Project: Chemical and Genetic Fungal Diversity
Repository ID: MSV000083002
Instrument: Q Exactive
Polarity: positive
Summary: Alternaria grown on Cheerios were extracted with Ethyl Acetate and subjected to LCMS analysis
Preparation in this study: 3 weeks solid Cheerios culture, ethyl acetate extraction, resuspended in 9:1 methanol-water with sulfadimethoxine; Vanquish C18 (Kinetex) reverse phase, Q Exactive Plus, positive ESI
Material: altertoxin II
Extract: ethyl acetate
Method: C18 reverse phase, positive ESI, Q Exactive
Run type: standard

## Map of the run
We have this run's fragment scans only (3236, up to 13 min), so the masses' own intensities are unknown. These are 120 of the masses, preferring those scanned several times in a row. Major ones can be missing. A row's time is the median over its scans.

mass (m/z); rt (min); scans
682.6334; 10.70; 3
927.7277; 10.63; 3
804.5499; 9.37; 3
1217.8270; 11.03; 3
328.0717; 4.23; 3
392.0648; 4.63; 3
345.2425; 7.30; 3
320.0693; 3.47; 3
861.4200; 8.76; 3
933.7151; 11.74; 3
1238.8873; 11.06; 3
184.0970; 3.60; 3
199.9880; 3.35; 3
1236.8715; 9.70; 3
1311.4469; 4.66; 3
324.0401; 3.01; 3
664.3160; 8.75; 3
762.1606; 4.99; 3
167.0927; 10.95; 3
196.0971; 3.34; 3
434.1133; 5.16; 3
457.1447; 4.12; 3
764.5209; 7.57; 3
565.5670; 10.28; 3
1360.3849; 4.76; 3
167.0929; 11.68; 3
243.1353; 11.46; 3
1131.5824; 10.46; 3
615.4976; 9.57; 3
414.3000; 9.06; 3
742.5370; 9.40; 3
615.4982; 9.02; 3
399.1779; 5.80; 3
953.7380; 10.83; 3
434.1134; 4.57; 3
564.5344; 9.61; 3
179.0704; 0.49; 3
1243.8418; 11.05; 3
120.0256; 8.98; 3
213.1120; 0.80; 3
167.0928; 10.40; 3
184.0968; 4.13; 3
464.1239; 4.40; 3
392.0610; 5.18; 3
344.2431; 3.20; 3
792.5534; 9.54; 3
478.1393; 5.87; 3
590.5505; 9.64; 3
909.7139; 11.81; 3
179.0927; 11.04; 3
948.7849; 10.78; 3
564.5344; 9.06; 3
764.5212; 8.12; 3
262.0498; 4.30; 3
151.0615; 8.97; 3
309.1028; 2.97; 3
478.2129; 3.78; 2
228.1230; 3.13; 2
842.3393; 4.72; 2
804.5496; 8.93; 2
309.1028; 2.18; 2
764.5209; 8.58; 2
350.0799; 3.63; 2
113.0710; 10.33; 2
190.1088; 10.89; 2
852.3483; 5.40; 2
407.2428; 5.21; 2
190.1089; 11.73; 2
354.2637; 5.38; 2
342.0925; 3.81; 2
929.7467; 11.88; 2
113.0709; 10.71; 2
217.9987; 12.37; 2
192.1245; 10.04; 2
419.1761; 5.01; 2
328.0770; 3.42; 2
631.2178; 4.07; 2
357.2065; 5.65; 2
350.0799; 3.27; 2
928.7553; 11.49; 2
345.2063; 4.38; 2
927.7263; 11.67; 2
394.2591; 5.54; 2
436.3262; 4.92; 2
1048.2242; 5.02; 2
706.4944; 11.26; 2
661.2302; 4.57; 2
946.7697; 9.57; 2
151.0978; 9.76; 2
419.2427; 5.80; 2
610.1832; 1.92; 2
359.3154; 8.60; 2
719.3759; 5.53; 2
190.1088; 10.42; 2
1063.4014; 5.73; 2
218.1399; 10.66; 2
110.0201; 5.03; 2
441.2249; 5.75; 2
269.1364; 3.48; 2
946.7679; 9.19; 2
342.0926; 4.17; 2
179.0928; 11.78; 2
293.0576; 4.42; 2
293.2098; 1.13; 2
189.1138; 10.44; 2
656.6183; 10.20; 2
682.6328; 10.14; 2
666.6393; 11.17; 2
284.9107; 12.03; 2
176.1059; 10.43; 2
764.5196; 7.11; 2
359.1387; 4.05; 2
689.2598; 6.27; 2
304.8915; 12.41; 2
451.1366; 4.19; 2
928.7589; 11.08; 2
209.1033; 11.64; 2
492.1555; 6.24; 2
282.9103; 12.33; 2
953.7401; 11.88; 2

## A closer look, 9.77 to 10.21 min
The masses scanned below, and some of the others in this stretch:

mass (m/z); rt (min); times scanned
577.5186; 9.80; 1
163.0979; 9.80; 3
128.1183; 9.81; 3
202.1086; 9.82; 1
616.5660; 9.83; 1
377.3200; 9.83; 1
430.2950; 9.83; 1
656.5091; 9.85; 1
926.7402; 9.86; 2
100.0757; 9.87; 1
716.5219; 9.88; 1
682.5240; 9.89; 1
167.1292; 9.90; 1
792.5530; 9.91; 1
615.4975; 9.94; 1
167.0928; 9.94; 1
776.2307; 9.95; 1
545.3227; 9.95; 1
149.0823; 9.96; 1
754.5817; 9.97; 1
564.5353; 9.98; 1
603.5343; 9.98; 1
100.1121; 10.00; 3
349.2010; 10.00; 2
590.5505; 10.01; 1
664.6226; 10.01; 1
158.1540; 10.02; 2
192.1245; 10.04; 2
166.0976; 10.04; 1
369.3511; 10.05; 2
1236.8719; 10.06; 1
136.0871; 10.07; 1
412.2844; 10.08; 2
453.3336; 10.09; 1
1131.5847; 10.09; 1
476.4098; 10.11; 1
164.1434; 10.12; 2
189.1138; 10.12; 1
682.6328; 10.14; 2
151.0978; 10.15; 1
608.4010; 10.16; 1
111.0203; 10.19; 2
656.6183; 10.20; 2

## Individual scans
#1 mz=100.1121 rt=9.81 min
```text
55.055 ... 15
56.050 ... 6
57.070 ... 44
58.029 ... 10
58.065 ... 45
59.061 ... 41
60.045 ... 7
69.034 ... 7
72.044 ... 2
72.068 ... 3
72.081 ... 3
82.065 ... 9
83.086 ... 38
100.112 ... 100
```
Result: C6H14N+; most likely C6H13N as [M+H]+. No structure assigned. (p = 0.94).
Peak assignments: 55.055: C4H7+ (C2H7N lost) | 56.050: C3H6N+ (C3H8 lost) | 57.070: C4H9+ (C2H5N lost) | 58.065: C3H8N+ (C3H6 lost) | 72.081: C4H10N+ (C2H4 lost) | 83.086: C6H11+ (NH3 lost) | 100.112: C6H14N+ precursor

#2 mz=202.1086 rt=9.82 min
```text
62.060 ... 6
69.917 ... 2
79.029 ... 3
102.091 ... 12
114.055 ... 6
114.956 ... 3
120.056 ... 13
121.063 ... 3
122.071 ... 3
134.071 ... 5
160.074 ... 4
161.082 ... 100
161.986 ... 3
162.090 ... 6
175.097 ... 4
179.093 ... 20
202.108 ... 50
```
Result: Ion formula C10H12N5+; adduct and structure open. (p = 0.99).
Peak assignments: 120.056: C6H6N3+ (C4H6N2 lost) | 134.071: C7H8N3+ (C3H4N2 lost) | 161.082: C8H9N4+ (C2H3N lost) | 202.108: C10H12N5+ precursor

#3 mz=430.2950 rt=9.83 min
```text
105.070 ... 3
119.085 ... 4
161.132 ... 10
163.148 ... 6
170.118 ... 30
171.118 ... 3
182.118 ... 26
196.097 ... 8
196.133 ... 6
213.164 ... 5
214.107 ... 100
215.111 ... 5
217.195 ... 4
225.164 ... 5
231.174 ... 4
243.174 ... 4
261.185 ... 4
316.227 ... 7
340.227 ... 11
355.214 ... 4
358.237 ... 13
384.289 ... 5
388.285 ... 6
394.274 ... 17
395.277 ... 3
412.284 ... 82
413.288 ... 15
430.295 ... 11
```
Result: Level 2: C26H39NO4 | [M+H]+ | C1(C(=O)c2c(O)c(C(C)CC)n(C)c2O)C2C(C)CC(C)CC2C=CC1C1(C)OC1C.
Peak assignments: 105.070: C8H9+ | 119.085: C9H11+ | 161.132: C12H17+ | 163.148: C12H19+ | 170.118: C9H16NO2+ | 182.118: C10H16NO2+ | 196.097: C10H14NO3+ | 196.133: C11H18NO2+ | 213.164: C16H21+ | 214.107: C10H16NO4+ | 217.195: C16H25+ | 225.164: C17H21+ | 231.174: C16H23O+ | 243.174: C17H23O+ | 261.185: C17H25O2+ | 316.227: C20H30NO2+ | 340.227: C22H30NO2+ (C4H10O2 lost) | 358.237: C22H32NO3+ (C4H8O lost) | 384.289: C25H38NO2+ (CH2O2 lost) | 388.285: C24H38NO3+ (C2H2O lost) | 394.274: C26H36NO2+ (2 H2O lost) | 412.284: C26H38NO3+ (H2O lost) | 430.295: C26H40NO4+ precursor

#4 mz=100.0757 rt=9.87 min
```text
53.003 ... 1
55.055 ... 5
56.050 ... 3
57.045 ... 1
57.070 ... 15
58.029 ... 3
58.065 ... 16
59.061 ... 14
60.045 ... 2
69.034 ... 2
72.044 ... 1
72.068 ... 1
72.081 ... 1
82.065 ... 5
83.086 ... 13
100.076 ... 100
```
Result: Ion formula C5H10NO+; adduct and structure open. (p = 1.00).
Peak assignments: 55.055: C4H7+ (CH3NO lost) | 56.050: C3H6N+ (C2H4O lost) | 57.070: C4H9+ (HNCO lost) | 58.029: C2H4NO+ (C3H6 lost) | 58.065: C3H8N+ (C2H2O lost) | 60.045: C2H6NO+ (C3H4 lost) | 69.034: C4H5O+ (CH5N lost) | 72.044: C3H6NO+ (C2H4 lost) | 72.081: C4H10N+ (CO lost) | 82.065: C5H8N+ (H2O lost) | 100.076: C5H10NO+ precursor

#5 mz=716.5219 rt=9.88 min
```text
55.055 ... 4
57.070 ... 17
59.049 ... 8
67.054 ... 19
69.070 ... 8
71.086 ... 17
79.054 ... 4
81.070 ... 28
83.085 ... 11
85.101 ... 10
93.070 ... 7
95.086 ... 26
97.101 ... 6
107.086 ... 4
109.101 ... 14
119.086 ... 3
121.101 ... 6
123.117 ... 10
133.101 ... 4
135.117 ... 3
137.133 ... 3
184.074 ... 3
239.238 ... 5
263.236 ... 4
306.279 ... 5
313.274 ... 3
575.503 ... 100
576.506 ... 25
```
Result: Lipid: PE 34:2 (C39H74NO8P, [M+H]+). Sum composition; the individual chains are not resolved.
Peak assignments: 55.055: C4H7+ | 57.070: C4H9+ | 59.049: C3H7O+ | 67.054: C5H7+ | 69.070: C5H9+ | 71.086: C5H11+ | 81.070: C6H9+ | 83.085: C6H11+ | 85.101: C6H13+ | 93.070: C7H9+ | 95.086: C7H11+ | 97.101: C7H13+ | 107.086: C8H11+ | 109.101: C8H13+ | 121.101: C9H13+ | 123.117: C9H15+ | 133.101: C10H13+ | 239.238: C16H31O+ | 306.279: C20H36NO+ | 575.503: C37H67O4+

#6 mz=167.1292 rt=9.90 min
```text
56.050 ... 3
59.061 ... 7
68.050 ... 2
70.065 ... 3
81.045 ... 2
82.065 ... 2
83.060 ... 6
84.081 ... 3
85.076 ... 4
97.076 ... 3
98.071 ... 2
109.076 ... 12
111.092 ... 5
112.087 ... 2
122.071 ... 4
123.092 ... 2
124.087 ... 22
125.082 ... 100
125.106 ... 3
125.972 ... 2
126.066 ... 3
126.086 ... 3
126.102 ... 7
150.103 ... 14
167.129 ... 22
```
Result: Ion formula C8H15N4+; adduct and structure open. (p = 1.00).
Peak assignments: 59.061: C2H7N2+ | 83.060: C4H7N2+ (C4H8N2 lost) | 109.076: C6H9N2+ (C2H6N2 lost) | 111.092: C6H11N2+ (C2H4N2 lost) | 122.071: C6H8N3+ (C2H7N lost) | 124.087: C6H10N3+ (C2H5N lost) | 125.082: C5H9N4+ (C3H6 lost) | 126.102: C6H12N3+ (C2H3N lost) | 150.103: C8H12N3+ (NH3 lost) | 167.129: C8H15N4+ precursor

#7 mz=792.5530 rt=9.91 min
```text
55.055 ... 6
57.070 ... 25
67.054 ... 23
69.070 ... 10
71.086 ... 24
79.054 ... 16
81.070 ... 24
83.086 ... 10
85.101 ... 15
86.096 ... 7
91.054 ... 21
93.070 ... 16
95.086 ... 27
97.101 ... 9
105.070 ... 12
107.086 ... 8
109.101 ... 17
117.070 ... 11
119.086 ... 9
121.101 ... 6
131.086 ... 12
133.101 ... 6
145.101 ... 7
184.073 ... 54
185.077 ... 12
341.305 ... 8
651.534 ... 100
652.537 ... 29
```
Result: Ion formula C45H79NO8P+; adduct and structure open. (p = 1.00). Likely class: Glycerophospholipids.
Peak assignments: 55.055: C4H7+ | 57.070: C4H9+ | 67.054: C5H7+ | 69.070: C5H9+ | 71.086: C5H11+ | 79.054: C6H7+ | 81.070: C6H9+ | 83.086: C6H11+ | 85.101: C6H13+ | 86.096: C5H12N+ | 91.054: C7H7+ | 93.070: C7H9+ | 95.086: C7H11+ | 97.101: C7H13+ | 105.070: C8H9+ | 107.086: C8H11+ | 109.101: C8H13+ | 117.070: C9H9+ | 119.086: C9H11+ | 121.101: C9H13+ | 131.086: C10H11+ | 133.101: C10H13+ | 145.101: C11H13+ | 184.073: C5H15NO4P+ | 341.305: C21H41O3+ | 651.534: C43H71O4+

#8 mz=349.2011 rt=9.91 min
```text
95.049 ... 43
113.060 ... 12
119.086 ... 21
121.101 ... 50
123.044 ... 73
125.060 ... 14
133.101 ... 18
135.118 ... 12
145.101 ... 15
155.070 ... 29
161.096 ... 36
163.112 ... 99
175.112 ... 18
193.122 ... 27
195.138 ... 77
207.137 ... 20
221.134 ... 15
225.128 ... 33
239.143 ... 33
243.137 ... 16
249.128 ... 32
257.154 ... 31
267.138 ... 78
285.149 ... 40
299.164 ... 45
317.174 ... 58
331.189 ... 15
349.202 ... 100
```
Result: Ion formula C20H29O5+; adduct and structure open. (p = 0.99).
Peak assignments: 95.049: C6H7O+ | 113.060: C6H9O2+ | 119.086: C9H11+ | 121.101: C9H13+ | 123.044: C7H7O2+ | 125.060: C7H9O2+ | 133.101: C10H13+ | 135.118: C10H15+ | 145.101: C11H13+ | 155.070: C8H11O3+ | 161.096: C11H13O+ | 163.112: C11H15O+ | 175.112: C12H15O+ | 193.122: C12H17O2+ | 195.138: C12H19O2+ | 207.137: C13H19O2+ | 221.134: C17H17+ | 239.143: C17H19O+ | 243.137: C16H19O2+ | 249.128: C18H17O+ | 257.154: C17H21O2+ (C3H8O3 lost) | 267.138: C18H19O2+ | 285.149: C18H21O3+ | 299.164: C19H23O3+ | 317.174: C19H25O4+ (CH4O lost) | 331.189: C20H27O4+ (H2O lost) | 349.202: C20H29O5+ precursor

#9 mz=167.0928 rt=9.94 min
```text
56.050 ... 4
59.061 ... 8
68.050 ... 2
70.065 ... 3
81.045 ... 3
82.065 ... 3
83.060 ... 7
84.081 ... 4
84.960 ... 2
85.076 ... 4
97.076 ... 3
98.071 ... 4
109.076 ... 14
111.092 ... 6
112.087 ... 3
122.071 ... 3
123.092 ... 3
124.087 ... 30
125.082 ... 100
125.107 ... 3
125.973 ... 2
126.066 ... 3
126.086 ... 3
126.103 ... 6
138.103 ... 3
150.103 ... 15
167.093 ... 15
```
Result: C7H11N4O+; most likely C7H10N4O as [M+H]+. No structure assigned. (p = 0.93). Likely class: Organonitrogen compounds.
Possible structures for C7H10N4O [M+H]+ (probability): CC(=O)Nc1nc(C)nc(C)n1 (in silico): 0.06 | CC(=O)Nc1nnc(C)c(C)n1 (in silico): 0.05 | N-[6-(methylamino)pyrimidin-4-yl]acetamide, CNc1cc(NC(C)=O)ncn1: 0.04 | none of these: 0.85
Peak assignments: 56.050: C3H6N+ | 59.061: C2H7N2+ | 83.060: C4H7N2+ (C3H4N2O lost) | 85.076: C4H9N2+ (C3H2N2O lost) | 109.076: C6H9N2+ (CH2N2O lost) | 111.092: C6H11N2+ (CN2O lost) | 124.087: C6H10N3+ (HNCO lost) | 125.082: C5H9N4+ (C2H2O lost) | 167.093: C7H11N4O+ precursor

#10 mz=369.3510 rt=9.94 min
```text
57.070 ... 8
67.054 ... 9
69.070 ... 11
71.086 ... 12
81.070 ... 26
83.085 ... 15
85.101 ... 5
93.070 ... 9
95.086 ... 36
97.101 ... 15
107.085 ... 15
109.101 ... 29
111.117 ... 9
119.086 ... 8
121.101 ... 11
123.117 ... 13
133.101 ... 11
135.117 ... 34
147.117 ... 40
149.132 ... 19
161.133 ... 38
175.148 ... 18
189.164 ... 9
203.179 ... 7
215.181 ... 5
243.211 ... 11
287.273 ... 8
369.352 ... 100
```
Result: Ion formula C27H45+; adduct and structure open. (p = 1.00). Likely class: Steroids and steroid derivatives.
Peak assignments: 57.070: C4H9+ | 67.054: C5H7+ | 69.070: C5H9+ | 71.086: C5H11+ | 81.070: C6H9+ | 83.085: C6H11+ | 85.101: C6H13+ | 93.070: C7H9+ | 95.086: C7H11+ | 97.101: C7H13+ | 107.085: C8H11+ | 109.101: C8H13+ | 111.117: C8H15+ | 119.086: C9H11+ | 121.101: C9H13+ | 123.117: C9H15+ | 133.101: C10H13+ | 135.117: C10H15+ | 147.117: C11H15+ | 149.132: C11H17+ | 161.133: C12H17+ | 175.148: C13H19+ | 189.164: C14H21+ | 203.179: C15H23+ | 243.211: C18H27+ | 287.273: C21H35+ (C6H10 lost) | 369.352: C27H45+ precursor

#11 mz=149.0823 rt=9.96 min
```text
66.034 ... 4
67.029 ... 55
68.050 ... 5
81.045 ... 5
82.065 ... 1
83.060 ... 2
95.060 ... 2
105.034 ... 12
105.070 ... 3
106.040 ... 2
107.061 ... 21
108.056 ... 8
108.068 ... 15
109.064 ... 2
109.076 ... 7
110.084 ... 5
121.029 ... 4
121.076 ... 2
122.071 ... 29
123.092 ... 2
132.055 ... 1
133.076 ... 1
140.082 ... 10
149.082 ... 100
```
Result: Ion formula C7H9N4+; adduct and structure open. (p = 1.00).
Peak assignments: 66.034: C4H4N+ (C3H5N3 lost) | 67.029: C3H3N2+ (C4H6N2 lost) | 68.050: C4H6N+ (C3H3N3 lost) | 81.045: C4H5N2+ (C3H4N2 lost) | 95.060: C5H7N2+ (C2H2N2 lost) | 107.061: C6H7N2+ (CH2N2 lost) | 108.056: C5H6N3+ (C2H3N lost) | 108.068: C6H8N2+• | 109.076: C6H9N2+ (CN2 lost) | 122.071: C6H8N3+ (HCN lost) | 149.082: C7H9N4+ precursor

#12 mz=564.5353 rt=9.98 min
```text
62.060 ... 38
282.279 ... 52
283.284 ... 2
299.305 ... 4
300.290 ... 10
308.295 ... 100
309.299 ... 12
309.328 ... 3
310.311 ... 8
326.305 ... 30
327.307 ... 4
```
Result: C36H70NO3+; most likely C36H69NO3 as [M+H]+. No structure assigned. (p = 0.92). Likely class: Fatty Acyls.
Possible structures for C36H69NO3 [M+H]+ (probability): N-hexadecanoyl-N-(2-hydroxyethyl)octadec-9-enamide, CCCCCCCCC=CCCCCCCCC(=O)N(CCO)C(=O)CCCCCCCCCCCCCCC: 0.19 | CCCCCCCCC=CCCCCCCCC(=O)NCCOC(=O)CCCCCCCCCCCCCCC (in silico): 0.10 | CCCCCCCCC=CCCCCCCCC(=O)OCCNC(=O)CCCCCCCCCCCCCCC (in silico): 0.07 | none of these: 0.64
Peak assignments: 62.060: C2H8NO+ | 282.279: C18H36NO+ | 300.290: C18H38NO2+ | 308.295: C20H38NO+ | 310.311: C20H40NO+ | 326.305: C20H40NO2+

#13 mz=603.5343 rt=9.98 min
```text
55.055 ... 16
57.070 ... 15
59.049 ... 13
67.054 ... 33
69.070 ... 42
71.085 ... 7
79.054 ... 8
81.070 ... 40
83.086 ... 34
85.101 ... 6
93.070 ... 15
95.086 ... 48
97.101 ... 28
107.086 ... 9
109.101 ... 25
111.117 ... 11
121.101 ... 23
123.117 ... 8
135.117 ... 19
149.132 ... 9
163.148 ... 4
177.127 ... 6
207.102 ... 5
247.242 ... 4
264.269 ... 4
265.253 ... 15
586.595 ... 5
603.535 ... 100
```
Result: C39H71O4+; most likely C39H72O5 as [M+H-H2O]+. No structure assigned. (p = 0.94). Likely class: Glycerolipids.
Peak assignments: 55.055: C4H7+ | 57.070: C4H9+ | 59.049: C3H7O+ | 67.054: C5H7+ | 69.070: C5H9+ | 71.085: C5H11+ | 79.054: C6H7+ | 81.070: C6H9+ | 83.086: C6H11+ | 85.101: C6H13+ | 93.070: C7H9+ | 95.086: C7H11+ | 97.101: C7H13+ | 107.086: C8H11+ | 109.101: C8H13+ | 111.117: C8H15+ | 121.101: C9H13+ | 123.117: C9H15+ | 135.117: C10H15+ | 149.132: C11H17+ | 163.148: C12H19+ | 177.127: C12H17O+ | 207.102: C12H15O3+ | 247.242: C18H31+ | 265.253: C18H33O+ | 603.535: C39H71O4+ precursor

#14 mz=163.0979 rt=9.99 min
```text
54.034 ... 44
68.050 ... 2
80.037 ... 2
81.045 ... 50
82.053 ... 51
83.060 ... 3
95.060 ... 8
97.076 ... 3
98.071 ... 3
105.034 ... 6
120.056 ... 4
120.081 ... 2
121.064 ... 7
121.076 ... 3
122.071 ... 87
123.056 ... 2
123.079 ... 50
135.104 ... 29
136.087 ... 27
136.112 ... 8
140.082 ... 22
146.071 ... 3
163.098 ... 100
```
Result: Ion formula C8H11N4+; adduct and structure open. (p = 1.00).
Peak assignments: 54.034: C3H4N+ | 81.045: C4H5N2+ (C4H6N2 lost) | 95.060: C5H7N2+ (C3H4N2 lost) | 120.056: C6H6N3+ (C2H5N lost) | 122.071: C6H8N3+ (C2H3N lost) | 123.079: C6H9N3+• | 136.087: C7H10N3+ (HCN lost) | 163.098: C8H11N4+ precursor

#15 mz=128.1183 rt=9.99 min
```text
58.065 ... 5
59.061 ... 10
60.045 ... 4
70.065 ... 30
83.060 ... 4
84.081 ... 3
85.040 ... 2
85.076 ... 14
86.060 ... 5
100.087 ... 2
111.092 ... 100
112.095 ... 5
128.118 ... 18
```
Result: Ion formula C6H14N3+; adduct and structure open. (p = 1.00).
Possible structures for C6H13N3 [M+H]+ (probability): 2-(2-methyl-4,5-dihydroimidazol-1-yl)ethanamine, CC1=NCCN1CCN: 0.10 | none of these: 0.90
Peak assignments: 58.065: C3H8N+ (C3H6N2 lost) | 59.061: C2H7N2+ (C4H7N lost) | 70.065: C4H8N+ (C2H6N2 lost) | 83.060: C4H7N2+ (C2H7N lost) | 85.076: C4H9N2+ (C2H5N lost) | 111.092: C6H11N2+ (NH3 lost) | 128.118: C6H14N3+ precursor

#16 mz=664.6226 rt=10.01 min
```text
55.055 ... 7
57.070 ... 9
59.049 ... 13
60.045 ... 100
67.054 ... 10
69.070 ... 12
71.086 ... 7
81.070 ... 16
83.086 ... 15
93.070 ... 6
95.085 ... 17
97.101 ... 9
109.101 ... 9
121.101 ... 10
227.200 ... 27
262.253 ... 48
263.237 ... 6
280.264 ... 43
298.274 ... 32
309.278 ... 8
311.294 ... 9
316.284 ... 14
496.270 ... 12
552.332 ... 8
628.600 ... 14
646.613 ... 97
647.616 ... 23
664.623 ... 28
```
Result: Ion formula C42H82NO4+; adduct and structure open. (p = 0.98).
Peak assignments: 55.055: C4H7+ | 57.070: C4H9+ | 59.049: C3H7O+ | 60.045: C2H6NO+ | 67.054: C5H7+ | 69.070: C5H9+ | 71.086: C5H11+ | 81.070: C6H9+ | 83.086: C6H11+ | 93.070: C7H9+ | 95.085: C7H11+ | 97.101: C7H13+ | 109.101: C8H13+ | 121.101: C9H13+ | 227.200: C14H27O2+ | 262.253: C18H32N+ | 263.237: C18H31O+ | 280.264: C18H34NO+ | 298.274: C18H36NO2+ | 311.294: C20H39O2+ | 316.284: C18H38NO3+ | 646.613: C42H80NO3+ (H2O lost) | 664.623: C42H82NO4+ precursor

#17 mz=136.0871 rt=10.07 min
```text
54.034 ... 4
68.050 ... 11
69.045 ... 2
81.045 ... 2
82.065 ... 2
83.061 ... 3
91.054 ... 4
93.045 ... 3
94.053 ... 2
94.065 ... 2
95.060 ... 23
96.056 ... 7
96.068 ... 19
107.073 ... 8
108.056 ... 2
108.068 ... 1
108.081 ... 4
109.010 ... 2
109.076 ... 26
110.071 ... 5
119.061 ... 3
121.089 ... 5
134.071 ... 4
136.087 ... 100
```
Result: Ion formula C7H10N3+; adduct and structure open. (p = 1.00).
Peak assignments: 54.034: C3H4N+ (C4H6N2 lost) | 68.050: C4H6N+ (C3H4N2 lost) | 69.045: C3H5N2+ (C4H5N lost) | 81.045: C4H5N2+ (C3H5N lost) | 82.065: C5H8N+ (C2H2N2 lost) | 83.061: C4H7N2+ (C3H3N lost) | 93.045: C5H5N2+ (C2H5N lost) | 94.065: C6H8N+ (CH2N2 lost) | 95.060: C5H7N2+ (C2H3N lost) | 96.056: C4H6N3+ (C3H4 lost) | 108.056: C5H6N3+ (C2H4 lost) | 109.076: C6H9N2+ (HCN lost) | 110.071: C5H8N3+ (C2H2 lost) | 119.061: C7H7N2+ (NH3 lost) | 136.087: C7H10N3+ precursor

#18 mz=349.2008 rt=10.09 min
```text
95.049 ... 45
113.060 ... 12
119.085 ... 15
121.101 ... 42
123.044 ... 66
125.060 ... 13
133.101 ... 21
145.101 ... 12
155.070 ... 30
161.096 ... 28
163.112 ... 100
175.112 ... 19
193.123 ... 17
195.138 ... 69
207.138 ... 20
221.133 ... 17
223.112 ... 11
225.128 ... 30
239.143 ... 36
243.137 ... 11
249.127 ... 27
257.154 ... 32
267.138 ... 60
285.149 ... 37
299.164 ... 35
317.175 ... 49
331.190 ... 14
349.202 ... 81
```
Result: Ion formula C20H29O5+; adduct and structure open. (p = 0.99).
Peak assignments: 95.049: C6H7O+ | 113.060: C6H9O2+ | 119.085: C9H11+ | 121.101: C9H13+ | 123.044: C7H7O2+ | 125.060: C7H9O2+ | 133.101: C10H13+ | 145.101: C11H13+ | 155.070: C8H11O3+ | 161.096: C11H13O+ | 163.112: C11H15O+ | 175.112: C12H15O+ | 193.123: C12H17O2+ | 195.138: C12H19O2+ | 207.138: C13H19O2+ | 221.133: C17H17+ | 239.143: C17H19O+ | 243.137: C16H19O2+ | 249.127: C18H17O+ | 257.154: C17H21O2+ (C3H8O3 lost) | 267.138: C18H19O2+ | 285.149: C18H21O3+ | 299.164: C19H23O3+ | 317.175: C19H25O4+ (CH4O lost) | 331.190: C20H27O4+ (H2O lost) | 349.202: C20H29O5+ precursor

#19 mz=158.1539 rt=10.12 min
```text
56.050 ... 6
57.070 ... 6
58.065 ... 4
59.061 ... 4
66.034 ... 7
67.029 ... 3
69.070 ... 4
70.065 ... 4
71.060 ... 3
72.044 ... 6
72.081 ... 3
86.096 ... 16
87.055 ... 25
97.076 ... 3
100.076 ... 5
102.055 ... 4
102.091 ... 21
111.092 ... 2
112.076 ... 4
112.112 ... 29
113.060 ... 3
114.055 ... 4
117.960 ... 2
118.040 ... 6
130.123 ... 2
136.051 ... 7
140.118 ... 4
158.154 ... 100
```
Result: C9H20NO+; most likely C9H19NO as [M+H]+. No structure assigned. (p = 0.94).
Peak assignments: 56.050: C3H6N+ | 57.070: C4H9+ | 58.065: C3H8N+ | 69.070: C5H9+ (C4H11NO lost) | 70.065: C4H8N+ (C5H12O lost) | 72.044: C3H6NO+ (C6H14 lost) | 72.081: C4H10N+ (C5H10O lost) | 86.096: C5H12N+ (C4H8O lost) | 100.076: C5H10NO+ (C4H10 lost) | 102.091: C5H12NO+ (C4H8 lost) | 112.112: C7H14N+ (C2H6O lost) | 130.123: C7H16NO+ (C2H4 lost) | 158.154: C9H20NO+ precursor

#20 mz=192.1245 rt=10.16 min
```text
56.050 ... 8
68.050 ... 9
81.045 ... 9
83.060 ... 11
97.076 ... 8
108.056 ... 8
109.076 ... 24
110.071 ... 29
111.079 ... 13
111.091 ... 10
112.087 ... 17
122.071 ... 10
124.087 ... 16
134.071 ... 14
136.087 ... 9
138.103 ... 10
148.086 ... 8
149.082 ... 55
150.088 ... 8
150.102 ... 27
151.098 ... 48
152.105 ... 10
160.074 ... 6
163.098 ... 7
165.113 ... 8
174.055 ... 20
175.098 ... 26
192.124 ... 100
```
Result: Tentative composition C9H14N5+. (p = 0.88).
Peak assignments: 56.050: C3H6N+ | 68.050: C4H6N+ | 81.045: C4H5N2+ | 83.060: C4H7N2+ | 97.076: C5H9N2+ (C4H5N3 lost) | 108.056: C5H6N3+ (C4H8N2 lost) | 109.076: C6H9N2+ (C3H5N3 lost) | 110.071: C5H8N3+ (C4H6N2 lost) | 111.091: C6H11N2+ (C3H3N3 lost) | 112.087: C5H10N3+ (C4H4N2 lost) | 122.071: C6H8N3+ (C3H6N2 lost) | 124.087: C6H10N3+ (C3H4N2 lost) | 134.071: C7H8N3+ (C2H6N2 lost) | 136.087: C7H10N3+ (C2H4N2 lost) | 138.103: C7H12N3+ (C2H2N2 lost) | 148.086: C8H10N3+ (CH4N2 lost) | 149.082: C7H9N4+ (C2H5N lost) | 150.102: C8H12N3+ (CH2N2 lost) | 151.098: C7H11N4+ (C2H3N lost) | 152.105: C7H12N4+• | 160.074: C8H8N4+• | 163.098: C8H11N4+ (CH3N lost) | 165.113: C8H13N4+ (HCN lost) | 175.098: C9H11N4+ (NH3 lost) | 192.124: C9H14N5+ precursor

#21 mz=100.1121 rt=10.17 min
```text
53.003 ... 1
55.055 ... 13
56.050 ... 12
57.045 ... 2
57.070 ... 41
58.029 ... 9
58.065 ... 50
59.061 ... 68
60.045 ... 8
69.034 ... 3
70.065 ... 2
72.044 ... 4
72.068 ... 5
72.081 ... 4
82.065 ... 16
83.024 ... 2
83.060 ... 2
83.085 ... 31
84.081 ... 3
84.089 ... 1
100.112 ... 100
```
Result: C6H14N+; most likely C6H13N as [M+H]+. No structure assigned. (p = 0.94).
Peak assignments: 55.055: C4H7+ (C2H7N lost) | 56.050: C3H6N+ (C3H8 lost) | 57.070: C4H9+ (C2H5N lost) | 58.065: C3H8N+ (C3H6 lost) | 72.081: C4H10N+ (C2H4 lost) | 83.085: C6H11+ (NH3 lost) | 84.081: C5H10N+ (CH4 lost) | 100.112: C6H14N+ precursor

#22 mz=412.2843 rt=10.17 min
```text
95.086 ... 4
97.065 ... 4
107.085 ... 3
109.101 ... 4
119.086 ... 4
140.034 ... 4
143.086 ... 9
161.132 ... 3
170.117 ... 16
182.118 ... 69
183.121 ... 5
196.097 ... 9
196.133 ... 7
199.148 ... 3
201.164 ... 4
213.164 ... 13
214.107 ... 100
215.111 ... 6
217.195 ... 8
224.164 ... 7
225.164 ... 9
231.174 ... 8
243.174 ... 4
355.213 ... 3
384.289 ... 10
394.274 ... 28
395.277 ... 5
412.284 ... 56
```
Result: Ion formula C26H38NO3+; adduct and structure open. (p = 0.99). Likely class: Prenol lipids.
Peak assignments: 97.065: C6H9O+ | 109.101: C8H13+ | 119.086: C9H11+ | 143.086: C11H11+ | 170.117: C9H16NO2+ | 182.118: C10H16NO2+ | 196.097: C10H14NO3+ | 196.133: C11H18NO2+ | 201.164: C15H21+ | 213.164: C16H21+ | 217.195: C16H25+ | 224.164: C13H22NO2+ | 225.164: C17H21+ | 231.174: C16H23O+ | 384.289: C25H38NO2+ (CO lost) | 394.274: C26H36NO2+ (H2O lost) | 412.284: C26H38NO3+ precursor

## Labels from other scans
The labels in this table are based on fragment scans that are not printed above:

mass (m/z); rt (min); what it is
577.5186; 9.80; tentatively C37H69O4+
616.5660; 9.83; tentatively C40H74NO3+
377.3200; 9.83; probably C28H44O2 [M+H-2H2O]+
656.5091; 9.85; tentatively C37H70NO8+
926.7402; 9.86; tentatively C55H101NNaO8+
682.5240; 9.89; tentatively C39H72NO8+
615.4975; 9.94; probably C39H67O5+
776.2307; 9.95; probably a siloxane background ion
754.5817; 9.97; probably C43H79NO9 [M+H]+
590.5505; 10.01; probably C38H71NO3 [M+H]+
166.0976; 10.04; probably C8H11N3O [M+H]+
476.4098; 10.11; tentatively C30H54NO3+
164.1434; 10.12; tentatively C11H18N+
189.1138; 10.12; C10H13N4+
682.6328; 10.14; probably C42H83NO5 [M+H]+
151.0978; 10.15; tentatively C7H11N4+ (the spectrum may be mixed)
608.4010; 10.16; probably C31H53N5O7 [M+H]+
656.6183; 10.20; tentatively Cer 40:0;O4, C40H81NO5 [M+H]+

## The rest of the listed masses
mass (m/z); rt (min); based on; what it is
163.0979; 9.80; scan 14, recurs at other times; C8H11N4+ (perhaps background, or a peak's tail)
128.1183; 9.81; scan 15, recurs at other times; C6H14N3+ (perhaps background, or a peak's tail)
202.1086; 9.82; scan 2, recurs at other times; C10H12N5+ (perhaps background, or a peak's tail)
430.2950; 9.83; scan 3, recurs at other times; putatively CCC(C)c1c(O)c(C(=O)C2C3C(C)CC(C)CC3C=CC2C2(C)OC2C)c(O)n1C, C26H39NO4 [M+H]+ (perhaps background, or a peak's tail)
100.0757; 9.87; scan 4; C5H10NO+
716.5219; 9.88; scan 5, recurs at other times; PE 34:2, C39H74NO8P [M+H]+ (perhaps background, or a peak's tail)
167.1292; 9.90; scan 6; C8H15N4+
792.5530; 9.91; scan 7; C45H79NO8P+
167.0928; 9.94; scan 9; probably C7H10N4O [M+H]+
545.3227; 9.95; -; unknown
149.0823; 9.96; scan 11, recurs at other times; C7H9N4+ (perhaps background, or a peak's tail)
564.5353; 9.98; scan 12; probably C36H69NO3 [M+H]+
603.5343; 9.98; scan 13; probably C39H72O5 [M+H-H2O]+
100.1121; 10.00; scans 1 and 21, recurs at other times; probably C6H13N [M+H]+ (perhaps background, or a peak's tail)
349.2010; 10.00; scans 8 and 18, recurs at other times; C20H29O5+ (perhaps background, or a peak's tail)
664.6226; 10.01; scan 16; C42H82NO4+
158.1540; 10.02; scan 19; probably C9H19NO [M+H]+
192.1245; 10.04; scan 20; tentatively C9H14N5+
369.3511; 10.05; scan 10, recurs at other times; C27H45+ (perhaps background, or a peak's tail)
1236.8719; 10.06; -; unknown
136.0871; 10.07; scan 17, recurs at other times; C7H10N3+ (perhaps background, or a peak's tail)
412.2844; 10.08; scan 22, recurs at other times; C26H38NO3+ (perhaps background, or a peak's tail)
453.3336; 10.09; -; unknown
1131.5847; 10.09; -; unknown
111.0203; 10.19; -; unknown